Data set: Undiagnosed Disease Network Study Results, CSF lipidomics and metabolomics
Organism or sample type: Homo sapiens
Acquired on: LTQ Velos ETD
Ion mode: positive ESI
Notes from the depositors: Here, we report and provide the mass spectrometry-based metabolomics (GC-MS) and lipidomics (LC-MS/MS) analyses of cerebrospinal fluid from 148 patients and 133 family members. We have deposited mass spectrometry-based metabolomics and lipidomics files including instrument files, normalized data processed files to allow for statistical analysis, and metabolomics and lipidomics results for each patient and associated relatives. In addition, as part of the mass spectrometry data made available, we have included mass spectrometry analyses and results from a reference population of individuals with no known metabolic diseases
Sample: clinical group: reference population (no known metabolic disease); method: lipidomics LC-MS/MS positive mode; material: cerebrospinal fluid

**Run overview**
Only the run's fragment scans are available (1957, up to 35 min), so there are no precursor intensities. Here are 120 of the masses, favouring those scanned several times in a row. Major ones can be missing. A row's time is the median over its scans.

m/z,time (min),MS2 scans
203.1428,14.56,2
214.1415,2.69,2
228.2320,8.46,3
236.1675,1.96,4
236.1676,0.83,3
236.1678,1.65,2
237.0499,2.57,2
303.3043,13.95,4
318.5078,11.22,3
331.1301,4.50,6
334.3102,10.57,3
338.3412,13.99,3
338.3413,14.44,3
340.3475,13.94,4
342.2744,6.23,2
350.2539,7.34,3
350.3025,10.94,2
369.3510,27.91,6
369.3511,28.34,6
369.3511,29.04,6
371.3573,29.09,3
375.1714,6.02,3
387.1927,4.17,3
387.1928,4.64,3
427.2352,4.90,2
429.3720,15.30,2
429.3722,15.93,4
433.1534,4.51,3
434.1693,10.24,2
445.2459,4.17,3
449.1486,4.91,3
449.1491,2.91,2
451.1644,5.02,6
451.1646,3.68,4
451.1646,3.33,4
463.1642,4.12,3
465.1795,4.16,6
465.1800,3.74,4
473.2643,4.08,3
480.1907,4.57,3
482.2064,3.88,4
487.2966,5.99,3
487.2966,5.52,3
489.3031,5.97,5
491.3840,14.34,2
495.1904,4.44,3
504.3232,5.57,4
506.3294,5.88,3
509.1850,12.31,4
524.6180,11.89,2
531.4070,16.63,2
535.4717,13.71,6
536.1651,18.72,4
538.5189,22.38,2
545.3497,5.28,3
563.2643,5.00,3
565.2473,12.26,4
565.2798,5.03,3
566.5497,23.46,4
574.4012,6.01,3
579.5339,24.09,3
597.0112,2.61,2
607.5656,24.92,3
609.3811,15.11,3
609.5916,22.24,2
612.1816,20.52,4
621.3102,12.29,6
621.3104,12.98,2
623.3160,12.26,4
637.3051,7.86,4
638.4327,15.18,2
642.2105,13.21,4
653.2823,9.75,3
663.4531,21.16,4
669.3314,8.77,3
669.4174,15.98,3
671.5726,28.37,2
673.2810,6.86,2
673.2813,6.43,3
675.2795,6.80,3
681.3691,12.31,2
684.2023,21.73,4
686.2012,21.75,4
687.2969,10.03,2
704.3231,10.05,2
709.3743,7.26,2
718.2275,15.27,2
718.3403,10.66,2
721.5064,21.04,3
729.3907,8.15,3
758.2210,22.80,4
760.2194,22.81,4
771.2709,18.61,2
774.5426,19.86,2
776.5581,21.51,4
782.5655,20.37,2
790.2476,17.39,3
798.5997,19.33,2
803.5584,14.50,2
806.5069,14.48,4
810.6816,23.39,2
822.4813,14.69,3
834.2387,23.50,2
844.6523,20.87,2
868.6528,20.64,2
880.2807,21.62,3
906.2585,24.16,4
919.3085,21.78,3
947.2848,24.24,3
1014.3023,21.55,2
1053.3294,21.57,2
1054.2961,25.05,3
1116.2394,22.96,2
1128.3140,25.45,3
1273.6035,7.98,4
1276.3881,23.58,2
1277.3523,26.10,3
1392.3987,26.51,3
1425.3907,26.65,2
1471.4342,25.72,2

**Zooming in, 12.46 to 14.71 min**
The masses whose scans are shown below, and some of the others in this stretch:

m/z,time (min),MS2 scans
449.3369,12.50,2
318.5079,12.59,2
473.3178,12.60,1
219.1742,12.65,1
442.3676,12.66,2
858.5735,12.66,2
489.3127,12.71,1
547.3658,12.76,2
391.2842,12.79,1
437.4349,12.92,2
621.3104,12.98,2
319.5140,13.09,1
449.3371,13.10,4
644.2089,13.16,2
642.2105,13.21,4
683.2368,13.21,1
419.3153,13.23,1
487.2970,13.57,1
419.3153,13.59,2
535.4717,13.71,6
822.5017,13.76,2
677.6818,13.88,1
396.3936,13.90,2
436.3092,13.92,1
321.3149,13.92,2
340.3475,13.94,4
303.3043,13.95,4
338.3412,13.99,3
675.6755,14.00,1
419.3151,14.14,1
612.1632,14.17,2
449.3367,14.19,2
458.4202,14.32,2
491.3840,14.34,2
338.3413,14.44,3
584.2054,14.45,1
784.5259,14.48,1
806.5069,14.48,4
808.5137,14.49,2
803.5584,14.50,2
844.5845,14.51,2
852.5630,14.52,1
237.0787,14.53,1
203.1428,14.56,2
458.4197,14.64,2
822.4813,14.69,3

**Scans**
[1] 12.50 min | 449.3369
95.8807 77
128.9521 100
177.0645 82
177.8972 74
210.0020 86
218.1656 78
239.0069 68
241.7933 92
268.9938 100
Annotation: Ion formula probably C26H45N2O4+. A better scan would help confirm this.

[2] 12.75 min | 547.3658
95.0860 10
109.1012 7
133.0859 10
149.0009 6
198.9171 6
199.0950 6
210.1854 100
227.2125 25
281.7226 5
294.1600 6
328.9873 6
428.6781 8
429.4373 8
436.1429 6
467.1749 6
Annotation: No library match. No formula scored well. Small ions: 133.0859 C6H13O3+, 109.1012 C8H13+, 95.0860 C7H11+.

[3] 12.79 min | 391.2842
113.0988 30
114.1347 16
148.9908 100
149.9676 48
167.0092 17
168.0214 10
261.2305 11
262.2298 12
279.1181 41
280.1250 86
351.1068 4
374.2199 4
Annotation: Ion formula probably C24H39O4+. A better scan would help confirm this. Some main peaks are unassigned, so the spectrum may be mixed.

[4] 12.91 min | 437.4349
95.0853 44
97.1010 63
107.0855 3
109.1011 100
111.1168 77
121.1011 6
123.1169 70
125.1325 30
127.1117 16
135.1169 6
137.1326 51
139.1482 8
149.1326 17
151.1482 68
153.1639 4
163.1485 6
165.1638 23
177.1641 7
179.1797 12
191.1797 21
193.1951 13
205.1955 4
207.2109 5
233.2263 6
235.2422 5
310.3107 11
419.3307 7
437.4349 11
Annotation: Likely formula C29H56O2 ([M+H]+, ion C29H57O2+). Confidence 0.86.
Fragment ions: m/z 437.4349 C29H57O2+ (precursor) | m/z 235.2422 C17H31+ | m/z 233.2263 C17H29+ | m/z 207.2109 C15H27+ | m/z 205.1955 C15H25+ | m/z 193.1951 C14H25+ | m/z 191.1797 C14H23+ | m/z 179.1797 C13H23+ | m/z 177.1641 C13H21+ | m/z 165.1638 C12H21+ | m/z 163.1485 C12H19+ | m/z 151.1482 C11H19+ | m/z 149.1326 C11H17+ | m/z 139.1482 C10H19+ | m/z 137.1326 C10H17+ | m/z 135.1169 C10H15+ | m/z 127.1117 C8H15O+ | m/z 125.1325 C9H17+ | m/z 123.1169 C9H15+ | m/z 121.1011 C9H13+ | m/z 111.1168 C8H15+ | m/z 109.1011 C8H13+ | m/z 97.1010 C7H13+ | m/z 95.0853 C7H11+

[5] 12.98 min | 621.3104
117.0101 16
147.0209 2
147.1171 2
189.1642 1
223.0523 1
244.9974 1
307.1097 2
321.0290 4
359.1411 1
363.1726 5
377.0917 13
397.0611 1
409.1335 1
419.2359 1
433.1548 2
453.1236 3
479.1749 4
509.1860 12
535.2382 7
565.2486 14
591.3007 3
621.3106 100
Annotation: Ion formula probably C33H51O7P2+. A better scan would help confirm this. Confidence 0.72.
Possible structures for C33H50O7P2 [M+H]+ (probability): CC(C)(C)c1ccc(OP2OCC3(CO2)COP(=O)(Oc2ccc(C(C)(C)C)cc2C(C)(C)C)OC3)c(C(C)(C)C)c1 (0.22) | something else (0.78)
Fragment ions: m/z 621.3106 C33H51O7P2+ (precursor) | m/z 591.3007 C32H49O6P2+ | m/z 565.2486 C29H43O7P2+ | m/z 535.2382 C28H41O6P2+ | m/z 509.1860 C25H35O7P2+ | m/z 479.1749 C24H33O6P2+ | m/z 453.1236 C21H27O7P2+ | m/z 433.1548 C19H31O7P2+ | m/z 397.0611 C17H19O7P2+ | m/z 377.0917 C15H23O7P2+ | m/z 363.1726 C20H28O4P+ | m/z 359.1411 C20H24O4P+ | m/z 321.0290 C11H15O7P2+ | m/z 307.1097 C16H20O4P+ | m/z 244.9974 C5H11O7P2+ | m/z 147.1171 C11H15+ | m/z 147.0209 C5H8O3P+

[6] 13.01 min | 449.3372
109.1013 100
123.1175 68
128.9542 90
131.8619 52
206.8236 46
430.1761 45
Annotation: Ion formula probably C26H45N2O4+.

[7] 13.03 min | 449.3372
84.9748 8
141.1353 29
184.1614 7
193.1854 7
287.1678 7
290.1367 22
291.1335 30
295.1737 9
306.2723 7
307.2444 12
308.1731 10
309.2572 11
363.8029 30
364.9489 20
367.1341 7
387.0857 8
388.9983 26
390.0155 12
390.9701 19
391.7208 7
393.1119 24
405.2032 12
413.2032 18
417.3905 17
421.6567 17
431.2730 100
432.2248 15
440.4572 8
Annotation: Ion formula probably C26H45N2O4+. A better scan would help confirm this. Some main peaks are unassigned, so the spectrum may be mixed.

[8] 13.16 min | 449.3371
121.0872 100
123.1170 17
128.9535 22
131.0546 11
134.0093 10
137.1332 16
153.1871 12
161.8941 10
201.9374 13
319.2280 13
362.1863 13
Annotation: Ion formula probably C26H45N2O4+. A better scan would help confirm this.

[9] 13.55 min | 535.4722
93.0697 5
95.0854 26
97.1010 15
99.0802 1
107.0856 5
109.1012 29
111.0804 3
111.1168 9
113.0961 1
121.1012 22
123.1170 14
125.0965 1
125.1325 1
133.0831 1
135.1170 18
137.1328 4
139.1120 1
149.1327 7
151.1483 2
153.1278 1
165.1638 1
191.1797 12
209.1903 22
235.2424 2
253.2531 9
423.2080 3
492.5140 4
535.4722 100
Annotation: Composition C34H63O4+; not identified further. Confidence 0.95.
Fragment ions: m/z 535.4722 C34H63O4+ (precursor) | m/z 253.2531 C17H33O+ | m/z 235.2424 C17H31+ | m/z 209.1903 C14H25O+ | m/z 191.1797 C14H23+ | m/z 153.1278 C10H17O+ | m/z 151.1483 C11H19+ | m/z 149.1327 C11H17+ | m/z 139.1120 C9H15O+ | m/z 137.1328 C10H17+ | m/z 135.1170 C10H15+ | m/z 125.1325 C9H17+ | m/z 123.1170 C9H15+ | m/z 121.1012 C9H13+ | m/z 111.1168 C8H15+ | m/z 111.0804 C7H11O+ | m/z 109.1012 C8H13+ | m/z 107.0856 C8H11+ | m/z 99.0802 C6H11O+ | m/z 97.1010 C7H13+ | m/z 95.0854 C7H11+ | m/z 93.0697 C7H9+

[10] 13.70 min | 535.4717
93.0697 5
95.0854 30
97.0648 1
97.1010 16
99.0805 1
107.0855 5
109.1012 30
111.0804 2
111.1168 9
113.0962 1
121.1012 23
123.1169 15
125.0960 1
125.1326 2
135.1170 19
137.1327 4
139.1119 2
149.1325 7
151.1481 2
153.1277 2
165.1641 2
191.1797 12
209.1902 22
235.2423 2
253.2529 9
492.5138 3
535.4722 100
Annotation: Composition C34H63O4+; not identified further. Confidence 0.95.
Fragment ions: m/z 535.4722 C34H63O4+ (precursor) | m/z 253.2529 C17H33O+ | m/z 235.2423 C17H31+ | m/z 209.1902 C14H25O+ | m/z 191.1797 C14H23+ | m/z 165.1641 C12H21+ | m/z 153.1277 C10H17O+ | m/z 151.1481 C11H19+ | m/z 149.1325 C11H17+ | m/z 139.1119 C9H15O+ | m/z 137.1327 C10H17+ | m/z 135.1170 C10H15+ | m/z 125.1326 C9H17+ | m/z 123.1169 C9H15+ | m/z 121.1012 C9H13+ | m/z 111.1168 C8H15+ | m/z 111.0804 C7H11O+ | m/z 109.1012 C8H13+ | m/z 107.0855 C8H11+ | m/z 97.1010 C7H13+ | m/z 95.0854 C7H11+ | m/z 93.0697 C7H9+

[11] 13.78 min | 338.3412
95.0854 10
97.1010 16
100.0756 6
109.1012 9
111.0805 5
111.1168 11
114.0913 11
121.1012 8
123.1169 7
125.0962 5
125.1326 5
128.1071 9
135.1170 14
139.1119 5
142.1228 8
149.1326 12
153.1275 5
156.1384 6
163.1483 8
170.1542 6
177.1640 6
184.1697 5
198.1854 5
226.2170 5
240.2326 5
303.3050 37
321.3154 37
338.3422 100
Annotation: Lipid FA 22:1 amide (C22H43NO, [M+H]+), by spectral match. The chain is known only by its carbons and double bonds. Belongs to fatty acid amide.
Fragment ions: m/z 338.3422 C22H44NO+ (precursor) | m/z 321.3154 C22H41O+ | m/z 303.3050 C22H39+ | m/z 240.2326 C15H30NO+ | m/z 226.2170 C14H28NO+ | m/z 198.1854 C12H24NO+ | m/z 184.1697 C11H22NO+ | m/z 177.1640 C13H21+ | m/z 170.1542 C10H20NO+ | m/z 163.1483 C12H19+ | m/z 156.1384 C9H18NO+ | m/z 153.1275 C10H17O+ | m/z 149.1326 C11H17+ | m/z 142.1228 C8H16NO+ | m/z 139.1119 C9H15O+ | m/z 135.1170 C10H15+ | m/z 128.1071 C7H14NO+ | m/z 125.1326 C9H17+ | m/z 123.1169 C9H15+ | m/z 121.1012 C9H13+ | m/z 114.0913 C6H12NO+ | m/z 111.1168 C8H15+ | m/z 109.1012 C8H13+ | m/z 97.1010 C7H13+

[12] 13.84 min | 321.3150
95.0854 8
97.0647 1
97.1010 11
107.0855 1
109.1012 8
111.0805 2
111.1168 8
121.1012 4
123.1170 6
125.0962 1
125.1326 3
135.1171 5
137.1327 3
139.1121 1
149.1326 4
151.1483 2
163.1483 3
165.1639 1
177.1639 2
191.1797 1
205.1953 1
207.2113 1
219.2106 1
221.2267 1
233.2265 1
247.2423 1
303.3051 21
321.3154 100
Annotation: Elutes with scan 11, and together they fit one molecule, C22H43NO, as [M+H]+ there and [M+H-NH3]+ here. The ion is then C22H41O+.
Fragment ions: m/z 321.3154 C22H41O+ (precursor) | m/z 303.3051 C22H39+ | m/z 247.2423 C18H31+ | m/z 233.2265 C17H29+ | m/z 221.2267 C16H29+ | m/z 219.2106 C16H27+ | m/z 207.2113 C15H27+ | m/z 205.1953 C15H25+ | m/z 191.1797 C14H23+ | m/z 177.1639 C13H21+ | m/z 165.1639 C12H21+ | m/z 163.1483 C12H19+ | m/z 151.1483 C11H19+ | m/z 149.1326 C11H17+ | m/z 139.1121 C9H15O+ | m/z 137.1327 C10H17+ | m/z 135.1171 C10H15+ | m/z 125.1326 C9H17+ | m/z 125.0962 C8H13O+ | m/z 123.1170 C9H15+ | m/z 121.1012 C9H13+ | m/z 111.1168 C8H15+ | m/z 111.0805 C7H11O+ | m/z 109.1012 C8H13+ | m/z 107.0855 C8H11+ | m/z 97.1010 C7H13+ | m/z 97.0647 C6H9O+ | m/z 95.0854 C7H11+

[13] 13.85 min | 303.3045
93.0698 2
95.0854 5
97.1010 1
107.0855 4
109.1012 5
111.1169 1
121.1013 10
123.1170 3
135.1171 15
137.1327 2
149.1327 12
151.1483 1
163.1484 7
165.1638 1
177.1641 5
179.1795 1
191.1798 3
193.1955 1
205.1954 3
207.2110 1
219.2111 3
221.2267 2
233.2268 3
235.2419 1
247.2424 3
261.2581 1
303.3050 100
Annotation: Composition C22H39+; not identified further. Possibly formed in the source. Confidence 1.00.
Fragment ions: m/z 303.3050 C22H39+ (precursor) | m/z 261.2581 C19H33+ | m/z 247.2424 C18H31+ | m/z 233.2268 C17H29+ | m/z 221.2267 C16H29+ | m/z 219.2111 C16H27+ | m/z 207.2110 C15H27+ | m/z 205.1954 C15H25+ | m/z 193.1955 C14H25+ | m/z 191.1798 C14H23+ | m/z 177.1641 C13H21+ | m/z 165.1638 C12H21+ | m/z 163.1484 C12H19+ | m/z 151.1483 C11H19+ | m/z 149.1327 C11H17+ | m/z 137.1327 C10H17+ | m/z 135.1171 C10H15+ | m/z 123.1170 C9H15+ | m/z 121.1013 C9H13+ | m/z 111.1169 C8H15+ | m/z 109.1012 C8H13+ | m/z 107.0855 C8H11+ | m/z 97.1010 C7H13+ | m/z 95.0854 C7H11+ | m/z 93.0698 C7H9+

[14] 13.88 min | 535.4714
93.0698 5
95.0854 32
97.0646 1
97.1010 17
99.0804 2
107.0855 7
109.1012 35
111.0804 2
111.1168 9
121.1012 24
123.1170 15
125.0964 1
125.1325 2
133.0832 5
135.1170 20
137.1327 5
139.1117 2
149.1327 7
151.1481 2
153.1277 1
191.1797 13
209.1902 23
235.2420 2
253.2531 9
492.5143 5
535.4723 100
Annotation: Composition C34H63O4+; not identified further. Confidence 0.95.
Fragment ions: m/z 535.4723 C34H63O4+ (precursor) | m/z 253.2531 C17H33O+ | m/z 235.2420 C17H31+ | m/z 209.1902 C14H25O+ | m/z 191.1797 C14H23+ | m/z 153.1277 C10H17O+ | m/z 151.1481 C11H19+ | m/z 149.1327 C11H17+ | m/z 139.1117 C9H15O+ | m/z 137.1327 C10H17+ | m/z 135.1170 C10H15+ | m/z 125.1325 C9H17+ | m/z 123.1170 C9H15+ | m/z 121.1012 C9H13+ | m/z 111.1168 C8H15+ | m/z 111.0804 C7H11O+ | m/z 109.1012 C8H13+ | m/z 107.0855 C8H11+ | m/z 99.0804 C6H11O+ | m/z 97.1010 C7H13+ | m/z 97.0646 C6H9O+ | m/z 95.0854 C7H11+ | m/z 93.0698 C7H9+

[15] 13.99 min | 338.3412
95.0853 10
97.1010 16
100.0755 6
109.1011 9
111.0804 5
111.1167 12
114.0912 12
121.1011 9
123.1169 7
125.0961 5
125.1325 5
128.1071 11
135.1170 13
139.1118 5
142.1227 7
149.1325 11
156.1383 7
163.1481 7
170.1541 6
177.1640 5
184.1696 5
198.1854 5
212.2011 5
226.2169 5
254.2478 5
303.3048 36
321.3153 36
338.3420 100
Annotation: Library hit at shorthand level: FA 22:1 amide | C22H43NO | [M+H]+. Class: fatty acid amide.
Fragment ions: m/z 338.3420 C22H44NO+ (precursor) | m/z 321.3153 C22H41O+ | m/z 303.3048 C22H39+ | m/z 254.2478 C16H32NO+ | m/z 226.2169 C14H28NO+ | m/z 212.2011 C13H26NO+ | m/z 198.1854 C12H24NO+ | m/z 184.1696 C11H22NO+ | m/z 177.1640 C13H21+ | m/z 170.1541 C10H20NO+ | m/z 163.1481 C12H19+ | m/z 156.1383 C9H18NO+ | m/z 149.1325 C11H17+ | m/z 142.1227 C8H16NO+ | m/z 139.1118 C9H15O+ | m/z 135.1170 C10H15+ | m/z 128.1071 C7H14NO+ | m/z 125.1325 C9H17+ | m/z 123.1169 C9H15+ | m/z 121.1011 C9H13+ | m/z 114.0912 C6H12NO+ | m/z 111.1167 C8H15+ | m/z 109.1011 C8H13+ | m/z 97.1010 C7H13+

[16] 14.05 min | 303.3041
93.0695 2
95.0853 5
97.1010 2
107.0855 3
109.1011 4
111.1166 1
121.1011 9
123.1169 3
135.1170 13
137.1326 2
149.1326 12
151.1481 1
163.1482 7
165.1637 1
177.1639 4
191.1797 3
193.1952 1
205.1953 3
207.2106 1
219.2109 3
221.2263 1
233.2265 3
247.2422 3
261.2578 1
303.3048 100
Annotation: Composition C22H39+; not identified further. Possibly formed in the source. Confidence 1.00.
Fragment ions: m/z 303.3048 C22H39+ (precursor) | m/z 261.2578 C19H33+ | m/z 247.2422 C18H31+ | m/z 233.2265 C17H29+ | m/z 221.2263 C16H29+ | m/z 219.2109 C16H27+ | m/z 207.2106 C15H27+ | m/z 205.1953 C15H25+ | m/z 193.1952 C14H25+ | m/z 191.1797 C14H23+ | m/z 177.1639 C13H21+ | m/z 165.1637 C12H21+ | m/z 163.1482 C12H19+ | m/z 151.1481 C11H19+ | m/z 149.1326 C11H17+ | m/z 137.1326 C10H17+ | m/z 135.1170 C10H15+ | m/z 123.1169 C9H15+ | m/z 121.1011 C9H13+ | m/z 111.1166 C8H15+ | m/z 109.1011 C8H13+ | m/z 107.0855 C8H11+ | m/z 97.1010 C7H13+ | m/z 95.0853 C7H11+ | m/z 93.0695 C7H9+

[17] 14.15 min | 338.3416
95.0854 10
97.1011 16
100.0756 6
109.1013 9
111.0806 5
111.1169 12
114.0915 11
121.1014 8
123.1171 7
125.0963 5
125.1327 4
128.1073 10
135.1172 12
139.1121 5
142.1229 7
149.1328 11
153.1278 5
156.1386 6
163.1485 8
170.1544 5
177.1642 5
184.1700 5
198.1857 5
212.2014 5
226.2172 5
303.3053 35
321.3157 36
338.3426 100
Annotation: Lipid FA 22:1 amide (C22H43NO, [M+H]+), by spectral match. The chain is known only by its carbons and double bonds. Class: fatty acid amide.
Fragment ions: m/z 338.3426 C22H44NO+ (precursor) | m/z 321.3157 C22H41O+ | m/z 303.3053 C22H39+ | m/z 226.2172 C14H28NO+ | m/z 212.2014 C13H26NO+ | m/z 198.1857 C12H24NO+ | m/z 184.1700 C11H22NO+ | m/z 177.1642 C13H21+ | m/z 170.1544 C10H20NO+ | m/z 163.1485 C12H19+ | m/z 156.1386 C9H18NO+ | m/z 153.1278 C10H17O+ | m/z 149.1328 C11H17+ | m/z 142.1229 C8H16NO+ | m/z 139.1121 C9H15O+ | m/z 135.1172 C10H15+ | m/z 128.1073 C7H14NO+ | m/z 125.1327 C9H17+ | m/z 123.1171 C9H15+ | m/z 121.1014 C9H13+ | m/z 114.0915 C6H12NO+ | m/z 111.1169 C8H15+ | m/z 109.1013 C8H13+ | m/z 97.1011 C7H13+

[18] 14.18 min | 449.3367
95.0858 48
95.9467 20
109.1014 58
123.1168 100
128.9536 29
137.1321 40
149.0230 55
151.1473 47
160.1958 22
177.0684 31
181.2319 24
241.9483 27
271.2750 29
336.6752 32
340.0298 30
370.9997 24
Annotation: Composition C26H45N2O4+; not identified further. Confidence 0.91.
Fragment ions: m/z 271.2750 C16H35N2O+ | m/z 151.1473 C11H19+ | m/z 149.0230 C8H5O3+ | m/z 137.1321 C10H17+ | m/z 123.1168 C9H15+ | m/z 109.1014 C8H13+ | m/z 95.0858 C7H11+

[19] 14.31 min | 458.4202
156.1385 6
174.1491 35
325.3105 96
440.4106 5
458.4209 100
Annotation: Likely formula C27H55NO4 ([M+H]+, ion C27H56NO4+). Confidence 0.94. Likely class: Fatty Acyls.
Possible structures for C27H55NO4 [M+H]+ (probability): CCCCCCCCCCCCCCCCCC(=O)OC(C)CN(CC(C)O)CC(C)O (in silico) (0.10) | something else (0.90)
Fragment ions: m/z 458.4209 C27H56NO4+ (precursor) | m/z 440.4106 C27H54NO3+ | m/z 325.3105 C21H41O2+ | m/z 174.1491 C9H20NO2+ | m/z 156.1385 C9H18NO+

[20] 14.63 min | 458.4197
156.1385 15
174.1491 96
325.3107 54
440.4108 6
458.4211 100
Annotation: Likely formula C27H55NO4 ([M+H]+, ion C27H56NO4+). Confidence 0.94. Likely class: Fatty Acyls.
Possible structures for C27H55NO4 [M+H]+ (probability): CCCCCCCCCCCCCCCCCC(=O)OC(C)CN(CC(C)O)CC(C)O (in silico) (0.10) | something else (0.90)
Fragment ions: m/z 458.4211 C27H56NO4+ (precursor) | m/z 440.4108 C27H54NO3+ | m/z 325.3107 C21H41O2+ | m/z 174.1491 C9H20NO2+ | m/z 156.1385 C9H18NO+

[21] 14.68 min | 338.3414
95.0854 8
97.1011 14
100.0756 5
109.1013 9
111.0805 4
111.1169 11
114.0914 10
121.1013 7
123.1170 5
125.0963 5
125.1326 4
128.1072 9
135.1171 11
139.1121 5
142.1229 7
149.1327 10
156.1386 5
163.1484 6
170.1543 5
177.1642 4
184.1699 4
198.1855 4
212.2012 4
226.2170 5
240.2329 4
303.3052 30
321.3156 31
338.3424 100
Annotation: FA 22:1 amide, C22H43NO, [M+H]+ (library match). The chain is known only by its carbons and double bonds.
Fragment ions: m/z 338.3424 C22H44NO+ (precursor) | m/z 321.3156 C22H41O+ | m/z 303.3052 C22H39+ | m/z 240.2329 C15H30NO+ | m/z 226.2170 C14H28NO+ | m/z 212.2012 C13H26NO+ | m/z 198.1855 C12H24NO+ | m/z 184.1699 C11H22NO+ | m/z 177.1642 C13H21+ | m/z 170.1543 C10H20NO+ | m/z 163.1484 C12H19+ | m/z 156.1386 C9H18NO+ | m/z 149.1327 C11H17+ | m/z 142.1229 C8H16NO+ | m/z 139.1121 C9H15O+ | m/z 135.1171 C10H15+ | m/z 128.1072 C7H14NO+ | m/z 125.1326 C9H17+ | m/z 123.1170 C9H15+ | m/z 121.1013 C9H13+ | m/z 114.0914 C6H12NO+ | m/z 111.1169 C8H15+ | m/z 109.1013 C8H13+ | m/z 97.1011 C7H13+

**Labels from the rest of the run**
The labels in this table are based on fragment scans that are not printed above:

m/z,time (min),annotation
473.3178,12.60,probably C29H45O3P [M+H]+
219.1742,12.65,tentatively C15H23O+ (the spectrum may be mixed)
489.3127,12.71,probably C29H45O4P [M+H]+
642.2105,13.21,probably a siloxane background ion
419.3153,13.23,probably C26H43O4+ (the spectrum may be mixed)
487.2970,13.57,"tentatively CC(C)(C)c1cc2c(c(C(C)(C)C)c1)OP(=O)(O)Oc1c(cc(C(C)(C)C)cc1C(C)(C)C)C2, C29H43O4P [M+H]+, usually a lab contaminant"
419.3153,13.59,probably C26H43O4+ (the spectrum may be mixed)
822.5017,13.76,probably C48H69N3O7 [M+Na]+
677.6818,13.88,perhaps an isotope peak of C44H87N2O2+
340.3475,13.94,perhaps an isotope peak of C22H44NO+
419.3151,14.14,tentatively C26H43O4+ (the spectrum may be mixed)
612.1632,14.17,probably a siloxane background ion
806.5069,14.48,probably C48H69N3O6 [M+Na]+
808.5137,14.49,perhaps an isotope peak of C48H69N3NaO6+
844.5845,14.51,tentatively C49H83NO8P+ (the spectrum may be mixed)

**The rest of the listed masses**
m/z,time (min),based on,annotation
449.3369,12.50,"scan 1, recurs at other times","tentatively C26H45N2O4+ (perhaps background, or a peak's tail)"
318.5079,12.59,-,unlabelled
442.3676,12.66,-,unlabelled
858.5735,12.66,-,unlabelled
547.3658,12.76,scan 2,unlabelled
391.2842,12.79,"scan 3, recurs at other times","tentatively C24H39O4+ (the spectrum may be mixed) (perhaps background, or a peak's tail)"
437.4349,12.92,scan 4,probably C29H56O2 [M+H]+
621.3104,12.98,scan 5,tentatively C33H51O7P2+
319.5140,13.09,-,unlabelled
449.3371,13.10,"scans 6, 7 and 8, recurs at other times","tentatively C26H45N2O4+ (perhaps background, or a peak's tail)"
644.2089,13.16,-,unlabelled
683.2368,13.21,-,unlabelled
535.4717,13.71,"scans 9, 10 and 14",C34H63O4+
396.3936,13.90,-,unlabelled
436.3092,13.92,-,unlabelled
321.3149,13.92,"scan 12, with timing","probably [M+H-NH3]+ of the molecule that gives 338.3412 (putatively FA 22:1 amide), usually a lab contaminant"
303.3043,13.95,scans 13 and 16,C22H39+
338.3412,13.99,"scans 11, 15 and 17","putatively FA 22:1 amide, C22H43NO [M+H]+, usually a lab contaminant"
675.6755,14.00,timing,"probably [2M+H]+ of the molecule that gives 338.3412 (putatively FA 22:1 amide), usually a lab contaminant"
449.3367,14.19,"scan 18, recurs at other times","C26H45N2O4+ (perhaps background, or a peak's tail)"
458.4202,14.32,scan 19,probably C27H55NO4 [M+H]+
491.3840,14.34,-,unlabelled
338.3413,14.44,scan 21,"putatively FA 22:1 amide, C22H43NO [M+H]+, usually a lab contaminant"
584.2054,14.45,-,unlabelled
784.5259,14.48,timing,probably [M+H]+ of the molecule that gives 806.5069 (C48H69N3O6)
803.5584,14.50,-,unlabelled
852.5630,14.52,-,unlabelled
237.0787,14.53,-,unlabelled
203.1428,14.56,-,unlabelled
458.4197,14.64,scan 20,probably C27H55NO4 [M+H]+
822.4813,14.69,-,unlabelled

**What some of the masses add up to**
- At 13.99 min, 3 masses probably come from one molecule, putatively FA 22:1 amide (C22H43NO), usually a lab contaminant: 338.3412 [M+H]+, 675.6755 [2M+H]+ and 321.3149 [M+H-NH3]+.
- At 14.48 min, 2 masses probably come from one molecule, C48H69N3O6: 806.5069 [M+Na]+ and 784.5259 [M+H]+.